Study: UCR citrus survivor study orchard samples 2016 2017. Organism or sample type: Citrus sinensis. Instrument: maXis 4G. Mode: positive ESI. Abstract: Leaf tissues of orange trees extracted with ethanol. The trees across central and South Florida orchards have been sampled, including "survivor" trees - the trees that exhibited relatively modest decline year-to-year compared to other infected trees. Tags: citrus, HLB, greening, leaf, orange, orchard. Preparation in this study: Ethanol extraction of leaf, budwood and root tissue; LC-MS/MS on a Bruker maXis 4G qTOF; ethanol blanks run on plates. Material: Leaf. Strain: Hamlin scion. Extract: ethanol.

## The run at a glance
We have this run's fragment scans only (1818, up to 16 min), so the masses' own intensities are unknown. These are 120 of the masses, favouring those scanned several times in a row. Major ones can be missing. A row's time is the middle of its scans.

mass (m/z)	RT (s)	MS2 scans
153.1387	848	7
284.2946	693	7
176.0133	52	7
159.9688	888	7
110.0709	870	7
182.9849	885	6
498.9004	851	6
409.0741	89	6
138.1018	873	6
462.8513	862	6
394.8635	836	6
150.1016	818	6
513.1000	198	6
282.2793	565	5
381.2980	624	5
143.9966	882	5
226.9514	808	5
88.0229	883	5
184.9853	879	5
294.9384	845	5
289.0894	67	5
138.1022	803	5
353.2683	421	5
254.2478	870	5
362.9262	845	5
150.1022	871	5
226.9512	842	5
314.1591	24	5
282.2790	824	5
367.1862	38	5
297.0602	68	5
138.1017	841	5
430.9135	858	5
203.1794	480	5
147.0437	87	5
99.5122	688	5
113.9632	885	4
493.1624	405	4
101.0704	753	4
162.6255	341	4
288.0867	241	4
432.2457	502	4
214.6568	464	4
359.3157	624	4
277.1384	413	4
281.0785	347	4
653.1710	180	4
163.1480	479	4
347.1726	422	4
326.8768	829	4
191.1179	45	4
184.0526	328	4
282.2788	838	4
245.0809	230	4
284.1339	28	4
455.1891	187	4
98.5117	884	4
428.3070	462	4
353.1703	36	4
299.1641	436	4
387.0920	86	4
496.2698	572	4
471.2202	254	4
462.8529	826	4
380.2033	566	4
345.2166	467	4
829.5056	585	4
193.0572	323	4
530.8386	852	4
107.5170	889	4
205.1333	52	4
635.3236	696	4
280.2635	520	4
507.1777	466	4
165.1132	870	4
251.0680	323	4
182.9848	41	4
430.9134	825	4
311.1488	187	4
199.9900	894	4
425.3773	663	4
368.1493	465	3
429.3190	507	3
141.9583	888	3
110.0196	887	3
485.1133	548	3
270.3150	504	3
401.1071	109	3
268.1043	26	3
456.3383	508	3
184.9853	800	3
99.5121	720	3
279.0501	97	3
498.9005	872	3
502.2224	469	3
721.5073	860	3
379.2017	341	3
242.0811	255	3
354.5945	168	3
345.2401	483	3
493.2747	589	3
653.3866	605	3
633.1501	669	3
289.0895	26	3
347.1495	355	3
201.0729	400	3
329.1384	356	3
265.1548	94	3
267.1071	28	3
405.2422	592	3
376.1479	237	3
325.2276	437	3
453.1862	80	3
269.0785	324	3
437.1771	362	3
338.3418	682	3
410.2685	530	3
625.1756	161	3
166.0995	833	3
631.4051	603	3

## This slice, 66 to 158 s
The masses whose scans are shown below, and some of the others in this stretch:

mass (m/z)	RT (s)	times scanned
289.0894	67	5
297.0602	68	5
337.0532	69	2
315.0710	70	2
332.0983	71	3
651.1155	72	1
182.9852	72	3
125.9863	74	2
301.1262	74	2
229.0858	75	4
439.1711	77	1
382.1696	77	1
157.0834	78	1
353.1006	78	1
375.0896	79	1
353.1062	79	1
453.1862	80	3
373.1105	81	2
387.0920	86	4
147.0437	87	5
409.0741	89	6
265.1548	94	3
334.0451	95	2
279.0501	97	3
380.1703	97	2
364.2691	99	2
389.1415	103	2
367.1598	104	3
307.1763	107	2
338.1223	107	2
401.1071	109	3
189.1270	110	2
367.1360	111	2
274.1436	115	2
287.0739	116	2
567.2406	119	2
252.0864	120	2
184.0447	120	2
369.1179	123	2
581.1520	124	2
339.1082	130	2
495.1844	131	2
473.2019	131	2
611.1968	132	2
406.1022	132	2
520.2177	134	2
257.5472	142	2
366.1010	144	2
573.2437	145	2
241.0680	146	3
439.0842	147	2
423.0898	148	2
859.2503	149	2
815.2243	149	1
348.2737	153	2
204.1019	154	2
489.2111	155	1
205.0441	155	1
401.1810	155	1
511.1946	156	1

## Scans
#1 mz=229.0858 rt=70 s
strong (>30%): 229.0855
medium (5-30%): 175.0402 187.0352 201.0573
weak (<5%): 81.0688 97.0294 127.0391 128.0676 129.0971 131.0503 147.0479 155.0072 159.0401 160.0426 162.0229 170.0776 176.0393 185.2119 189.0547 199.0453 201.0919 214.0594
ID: The ion is C14H13O3+.

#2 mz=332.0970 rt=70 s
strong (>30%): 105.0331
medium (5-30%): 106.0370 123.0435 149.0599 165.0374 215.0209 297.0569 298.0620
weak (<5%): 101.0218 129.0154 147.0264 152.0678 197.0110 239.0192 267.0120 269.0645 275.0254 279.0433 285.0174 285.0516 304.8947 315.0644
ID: [M+NH4]+ of C13H14O9; best candidate, uncertain: 2-benzoyloxy-3,4,5-trihydroxyhexanedioic acid, O=C(OC(C(=O)O)C(O)C(O)C(O)C(=O)O)c1ccccc1. This scan alone may not settle the call. Confidence 0.51.
Assigned peaks: 105.0331 C7H5O+ | 123.0435 C7H7O2+ | 149.0599 C9H9O2+
Chance of each structure for C13H14O9 [M+NH4]+: 0.51 2-benzoyloxy-3,4,5-trihydroxyhexanedioic acid, O=C(OC(C(=O)O)C(O)C(O)C(O)C(=O)O)c1ccccc1 | 0.49 none of these

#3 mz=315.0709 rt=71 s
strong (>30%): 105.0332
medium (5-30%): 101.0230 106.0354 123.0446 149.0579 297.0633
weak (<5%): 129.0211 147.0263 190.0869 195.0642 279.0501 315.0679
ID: Appears at about the same time as scan 2, and the two masses fit one molecule, C13H14O9, as [M+NH4]+ there and [M+H]+ here. So this ion is probably C13H15O9+.
Assigned peaks: 101.0230 C4H5O3+ | 105.0332 C7H5O+ | 123.0446 C7H7O2+ | 315.0679 C13H15O9+ precursor

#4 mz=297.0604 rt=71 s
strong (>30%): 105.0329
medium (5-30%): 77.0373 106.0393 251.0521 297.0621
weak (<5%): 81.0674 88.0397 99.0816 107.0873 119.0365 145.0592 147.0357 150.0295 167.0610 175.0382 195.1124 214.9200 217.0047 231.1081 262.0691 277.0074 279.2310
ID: Elutes with scan 2, and together they fit one molecule, C13H14O9, as [M+NH4]+ there and [M+H-H2O]+ here. The ion is then C13H13O8+.
Assigned peaks: 105.0329 C7H5O+ | 297.0621 C13H13O8+ precursor

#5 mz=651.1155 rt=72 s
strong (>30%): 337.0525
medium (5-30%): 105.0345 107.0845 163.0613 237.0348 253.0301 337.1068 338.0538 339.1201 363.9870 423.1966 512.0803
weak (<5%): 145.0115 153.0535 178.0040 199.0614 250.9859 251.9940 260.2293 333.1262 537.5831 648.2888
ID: Best ion formula, uncertain: C26H28NaO18+. This scan alone may not settle the call. Confidence 0.81.
Assigned peaks: 107.0845 C8H11+ | 145.0115 C3H6NaO5+ | 153.0535 C8H9O3+ | 337.0525 C13H14NaO9+ | 337.1068 C20H17O5+ | 339.1201 C18H20NaO5+

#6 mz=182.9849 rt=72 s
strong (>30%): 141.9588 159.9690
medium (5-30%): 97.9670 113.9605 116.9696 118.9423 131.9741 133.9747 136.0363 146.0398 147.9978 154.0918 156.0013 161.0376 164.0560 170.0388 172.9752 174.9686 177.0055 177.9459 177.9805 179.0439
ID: Reads as inorganic or metal-containing ion. Confidence 0.80.

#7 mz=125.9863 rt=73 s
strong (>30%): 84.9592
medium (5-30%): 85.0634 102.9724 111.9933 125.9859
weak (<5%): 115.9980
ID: Likely calcium adduct ion: CaC3H4NO2+. Confidence 0.85.

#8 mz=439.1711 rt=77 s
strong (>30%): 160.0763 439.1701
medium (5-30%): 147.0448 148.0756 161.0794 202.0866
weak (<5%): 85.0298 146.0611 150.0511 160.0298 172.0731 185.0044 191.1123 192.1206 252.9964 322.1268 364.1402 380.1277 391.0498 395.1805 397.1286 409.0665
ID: C20H27N2O9+; most likely C20H26N2O9 as [M+H]+. No structure assigned. This scan alone may not settle the call. Confidence 0.93.
Assigned peaks: 147.0448 C9H7O2+ | 148.0756 C9H10NO+ | 160.0763 C10H10NO+ | 185.0044 C2H5N2O8+ | 202.0866 C12H12NO2+ | 395.1805 C19H27N2O7+ (loss of CO2) | 439.1701 C20H27N2O9+ precursor
Chance of each structure for C20H26N2O9 [M+H]+: 0.16 CNCCc1c[nH]c2ccc(OC3OC(COC(=O)CC(=O)O)C(O)C(O)C3O)cc12 (in silico) | 0.84 none of these

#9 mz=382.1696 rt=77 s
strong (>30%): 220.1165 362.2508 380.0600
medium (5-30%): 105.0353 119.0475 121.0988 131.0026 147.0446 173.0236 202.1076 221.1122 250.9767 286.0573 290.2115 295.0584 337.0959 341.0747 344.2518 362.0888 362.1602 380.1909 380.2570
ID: The ion is C15H28NO10+. This scan alone may not settle the call. Some main peaks are unassigned, so the spectrum may be mixed.

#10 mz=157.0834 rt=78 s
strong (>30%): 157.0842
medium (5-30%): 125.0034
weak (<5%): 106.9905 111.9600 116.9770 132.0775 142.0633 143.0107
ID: The ion is C6H14NaO3+. This ion alone may not settle the call.

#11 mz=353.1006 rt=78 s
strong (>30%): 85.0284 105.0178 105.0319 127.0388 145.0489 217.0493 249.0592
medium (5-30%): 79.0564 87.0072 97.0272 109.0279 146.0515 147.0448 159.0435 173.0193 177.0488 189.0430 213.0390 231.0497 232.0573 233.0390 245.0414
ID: Low-mass fragments fit 127.0388 C6H7O3+, 109.0279 C6H5O2+, 105.0178 C3H5O4+, 87.0072 C3H3O3+, 85.0284 C4H5O2+.

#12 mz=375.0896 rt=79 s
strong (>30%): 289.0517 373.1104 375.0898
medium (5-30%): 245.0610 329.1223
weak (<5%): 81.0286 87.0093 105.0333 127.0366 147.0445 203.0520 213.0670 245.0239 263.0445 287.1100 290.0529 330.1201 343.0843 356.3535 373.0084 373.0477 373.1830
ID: C13H20NaO11+; most likely C13H20O11 as [M+Na]+. No structure assigned.

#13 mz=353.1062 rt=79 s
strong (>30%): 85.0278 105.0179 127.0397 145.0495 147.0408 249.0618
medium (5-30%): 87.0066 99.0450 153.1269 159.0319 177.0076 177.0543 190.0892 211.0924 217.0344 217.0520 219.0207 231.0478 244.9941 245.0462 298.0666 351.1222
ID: Low-mass fragments fit 153.1269 C10H17O+, 145.0495 C6H9O4+, 105.0179 C3H5O4+, 85.0278 C4H5O2+.

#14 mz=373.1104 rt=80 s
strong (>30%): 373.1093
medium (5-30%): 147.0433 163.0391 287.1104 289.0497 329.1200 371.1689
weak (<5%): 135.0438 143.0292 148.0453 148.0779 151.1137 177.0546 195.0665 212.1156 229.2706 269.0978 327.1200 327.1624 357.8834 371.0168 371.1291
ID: Best ion formula, uncertain: C14H22NaO10+. Confidence 0.79.
Assigned peaks: 135.0438 C8H7O2+ | 147.0433 C9H7O2+ | 163.0391 C9H7O3+ | 177.0546 C10H9O3+ | 287.1104 C11H20NaO7+ (loss of C3H2O3) | 329.1200 C13H22NaO8+ (loss of CO2) | 373.1093 C14H22NaO10+ precursor

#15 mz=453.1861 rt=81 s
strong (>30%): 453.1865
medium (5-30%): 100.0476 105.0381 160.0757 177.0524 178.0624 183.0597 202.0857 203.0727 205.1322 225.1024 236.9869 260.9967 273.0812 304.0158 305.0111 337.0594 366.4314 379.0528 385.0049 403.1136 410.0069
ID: The ion is C21H29N2O9+. This scan alone may not settle the call.

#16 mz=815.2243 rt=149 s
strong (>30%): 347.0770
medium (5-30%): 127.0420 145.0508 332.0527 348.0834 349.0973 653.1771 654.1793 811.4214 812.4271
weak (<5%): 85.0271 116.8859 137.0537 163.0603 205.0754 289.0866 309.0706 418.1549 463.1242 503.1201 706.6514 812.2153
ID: The ion is C35H43O22+.

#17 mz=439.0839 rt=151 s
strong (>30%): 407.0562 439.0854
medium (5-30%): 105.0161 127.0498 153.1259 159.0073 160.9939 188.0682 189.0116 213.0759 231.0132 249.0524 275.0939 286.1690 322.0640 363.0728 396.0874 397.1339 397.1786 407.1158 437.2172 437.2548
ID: The ion is C17H20NaO12+. This scan alone may not settle the call.

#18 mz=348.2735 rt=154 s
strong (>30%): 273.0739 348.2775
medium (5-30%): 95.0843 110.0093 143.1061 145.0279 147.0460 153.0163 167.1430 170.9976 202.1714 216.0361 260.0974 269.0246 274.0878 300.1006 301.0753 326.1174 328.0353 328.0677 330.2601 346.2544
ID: Low-mass fragments fit 143.1061 C8H15O2+.

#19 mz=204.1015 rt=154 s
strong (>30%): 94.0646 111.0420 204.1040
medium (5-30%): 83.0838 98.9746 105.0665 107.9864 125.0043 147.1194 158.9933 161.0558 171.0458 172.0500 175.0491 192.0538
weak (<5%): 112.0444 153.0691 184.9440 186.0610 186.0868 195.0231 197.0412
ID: The ion is C12H14NO2+. This scan alone may not settle the call. Some main peaks are unassigned, so the spectrum may be mixed.

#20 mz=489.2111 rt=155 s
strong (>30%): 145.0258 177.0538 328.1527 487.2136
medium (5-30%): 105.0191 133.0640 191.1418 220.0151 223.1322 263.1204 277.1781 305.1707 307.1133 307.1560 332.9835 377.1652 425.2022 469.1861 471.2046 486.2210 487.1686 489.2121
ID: Best ion formula, uncertain: C26H33O9+. This scan alone may not settle the call.

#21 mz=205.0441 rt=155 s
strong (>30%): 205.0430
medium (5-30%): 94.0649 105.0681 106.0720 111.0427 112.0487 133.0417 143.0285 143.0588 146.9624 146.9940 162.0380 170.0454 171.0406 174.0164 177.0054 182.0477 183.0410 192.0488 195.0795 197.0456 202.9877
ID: Mass differences fit HNCO to 162.0380.

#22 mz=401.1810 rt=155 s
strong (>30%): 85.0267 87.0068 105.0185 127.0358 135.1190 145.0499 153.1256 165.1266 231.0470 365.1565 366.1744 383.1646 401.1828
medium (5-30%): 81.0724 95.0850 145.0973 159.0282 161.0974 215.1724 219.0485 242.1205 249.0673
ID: Best ion formula, uncertain: C19H29O9+. Some main peaks are unassigned, so the spectrum may be mixed.

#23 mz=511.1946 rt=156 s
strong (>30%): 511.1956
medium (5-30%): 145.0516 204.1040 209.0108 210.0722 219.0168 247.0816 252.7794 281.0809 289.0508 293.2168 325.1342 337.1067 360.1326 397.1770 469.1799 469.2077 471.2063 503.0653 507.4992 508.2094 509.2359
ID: Best ion formula, uncertain: C26H32NaO9+. This scan alone may not settle the call.

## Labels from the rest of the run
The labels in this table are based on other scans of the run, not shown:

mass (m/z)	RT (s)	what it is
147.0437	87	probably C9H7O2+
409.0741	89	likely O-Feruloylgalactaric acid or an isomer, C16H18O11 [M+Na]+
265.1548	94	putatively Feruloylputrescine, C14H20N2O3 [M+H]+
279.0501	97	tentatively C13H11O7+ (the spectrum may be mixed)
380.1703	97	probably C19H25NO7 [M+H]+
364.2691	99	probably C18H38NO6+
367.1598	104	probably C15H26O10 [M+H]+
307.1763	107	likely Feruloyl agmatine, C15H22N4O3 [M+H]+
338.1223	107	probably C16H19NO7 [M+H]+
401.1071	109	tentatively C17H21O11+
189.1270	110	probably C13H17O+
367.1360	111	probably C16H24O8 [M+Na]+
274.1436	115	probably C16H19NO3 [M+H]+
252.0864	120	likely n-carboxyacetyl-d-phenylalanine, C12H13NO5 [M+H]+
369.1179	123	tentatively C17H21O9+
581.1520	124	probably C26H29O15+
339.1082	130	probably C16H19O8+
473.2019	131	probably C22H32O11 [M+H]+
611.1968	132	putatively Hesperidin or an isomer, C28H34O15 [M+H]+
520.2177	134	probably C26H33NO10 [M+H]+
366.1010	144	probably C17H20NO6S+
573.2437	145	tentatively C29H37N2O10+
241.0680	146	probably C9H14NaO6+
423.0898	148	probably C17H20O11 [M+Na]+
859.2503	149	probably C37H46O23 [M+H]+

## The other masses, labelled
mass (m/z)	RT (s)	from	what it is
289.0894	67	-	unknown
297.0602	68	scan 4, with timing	probably [M+H-H2O]+ of the molecule that gives 332.0983 (C13H14O9)
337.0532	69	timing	probably [M+Na]+ of the molecule that gives 332.0983 (C13H14O9)
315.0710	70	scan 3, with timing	probably [M+H]+ of the molecule that gives 332.0983 (C13H14O9)
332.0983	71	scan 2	tentatively 2-benzoyloxy-3,4,5-trihydroxyhexanedioic acid, C13H14O9 [M+NH4]+
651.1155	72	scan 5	tentatively C26H28NaO18+
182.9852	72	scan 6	probably an inorganic or metal-containing ion
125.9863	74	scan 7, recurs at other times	probably a calcium adduct ion (perhaps background, or a peak's tail)
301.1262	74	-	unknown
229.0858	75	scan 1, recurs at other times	probably C14H13O3+ (perhaps background, or a peak's tail)
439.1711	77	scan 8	probably C20H26N2O9 [M+H]+
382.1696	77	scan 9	probably C15H28NO10+ (the spectrum may be mixed)
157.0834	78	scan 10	probably C6H14NaO3+
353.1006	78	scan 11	unknown
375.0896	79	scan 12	probably C13H20O11 [M+Na]+
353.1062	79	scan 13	unknown
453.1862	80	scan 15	probably C21H29N2O9+
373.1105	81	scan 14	tentatively C14H22NaO10+
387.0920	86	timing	probably [M+H]+ of the molecule that gives 409.0741 (likely O-Feruloylgalactaric acid or an isomer)
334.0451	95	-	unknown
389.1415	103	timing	probably [M+Na]+ of the molecule that gives 367.1598 (C15H26O10)
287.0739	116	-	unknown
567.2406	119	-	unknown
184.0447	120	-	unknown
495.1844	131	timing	probably [M+Na]+ of the molecule that gives 473.2019 (C22H32O11)
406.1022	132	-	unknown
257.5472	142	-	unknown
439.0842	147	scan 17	probably C17H20NaO12+
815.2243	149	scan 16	probably C35H43O22+
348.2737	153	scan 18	unknown
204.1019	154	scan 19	probably C12H14NO2+ (the spectrum may be mixed)
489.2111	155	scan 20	tentatively C26H33O9+
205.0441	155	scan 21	unknown
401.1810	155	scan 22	tentatively C19H29O9+ (the spectrum may be mixed)
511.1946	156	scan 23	tentatively C26H32NaO9+

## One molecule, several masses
- At 71 s, 4 masses probably come from one molecule, tentatively 2-benzoyloxy-3,4,5-trihydroxyhexanedioic acid (C13H14O9): 332.0983 [M+NH4]+, 315.0710 [M+H]+, 337.0532 [M+Na]+ and 297.0602 [M+H-H2O]+.
- At 89 s, 2 masses probably come from one molecule, likely O-Feruloylgalactaric acid or an isomer (C16H18O11): 409.0741 [M+Na]+ and 387.0920 [M+H]+.
- At 104 s, 2 masses probably come from one molecule, C15H26O10: 367.1598 [M+H]+ and 389.1415 [M+Na]+.
- At 131 s, 2 masses probably come from one molecule, C22H32O11: 473.2019 [M+H]+ and 495.1844 [M+Na]+.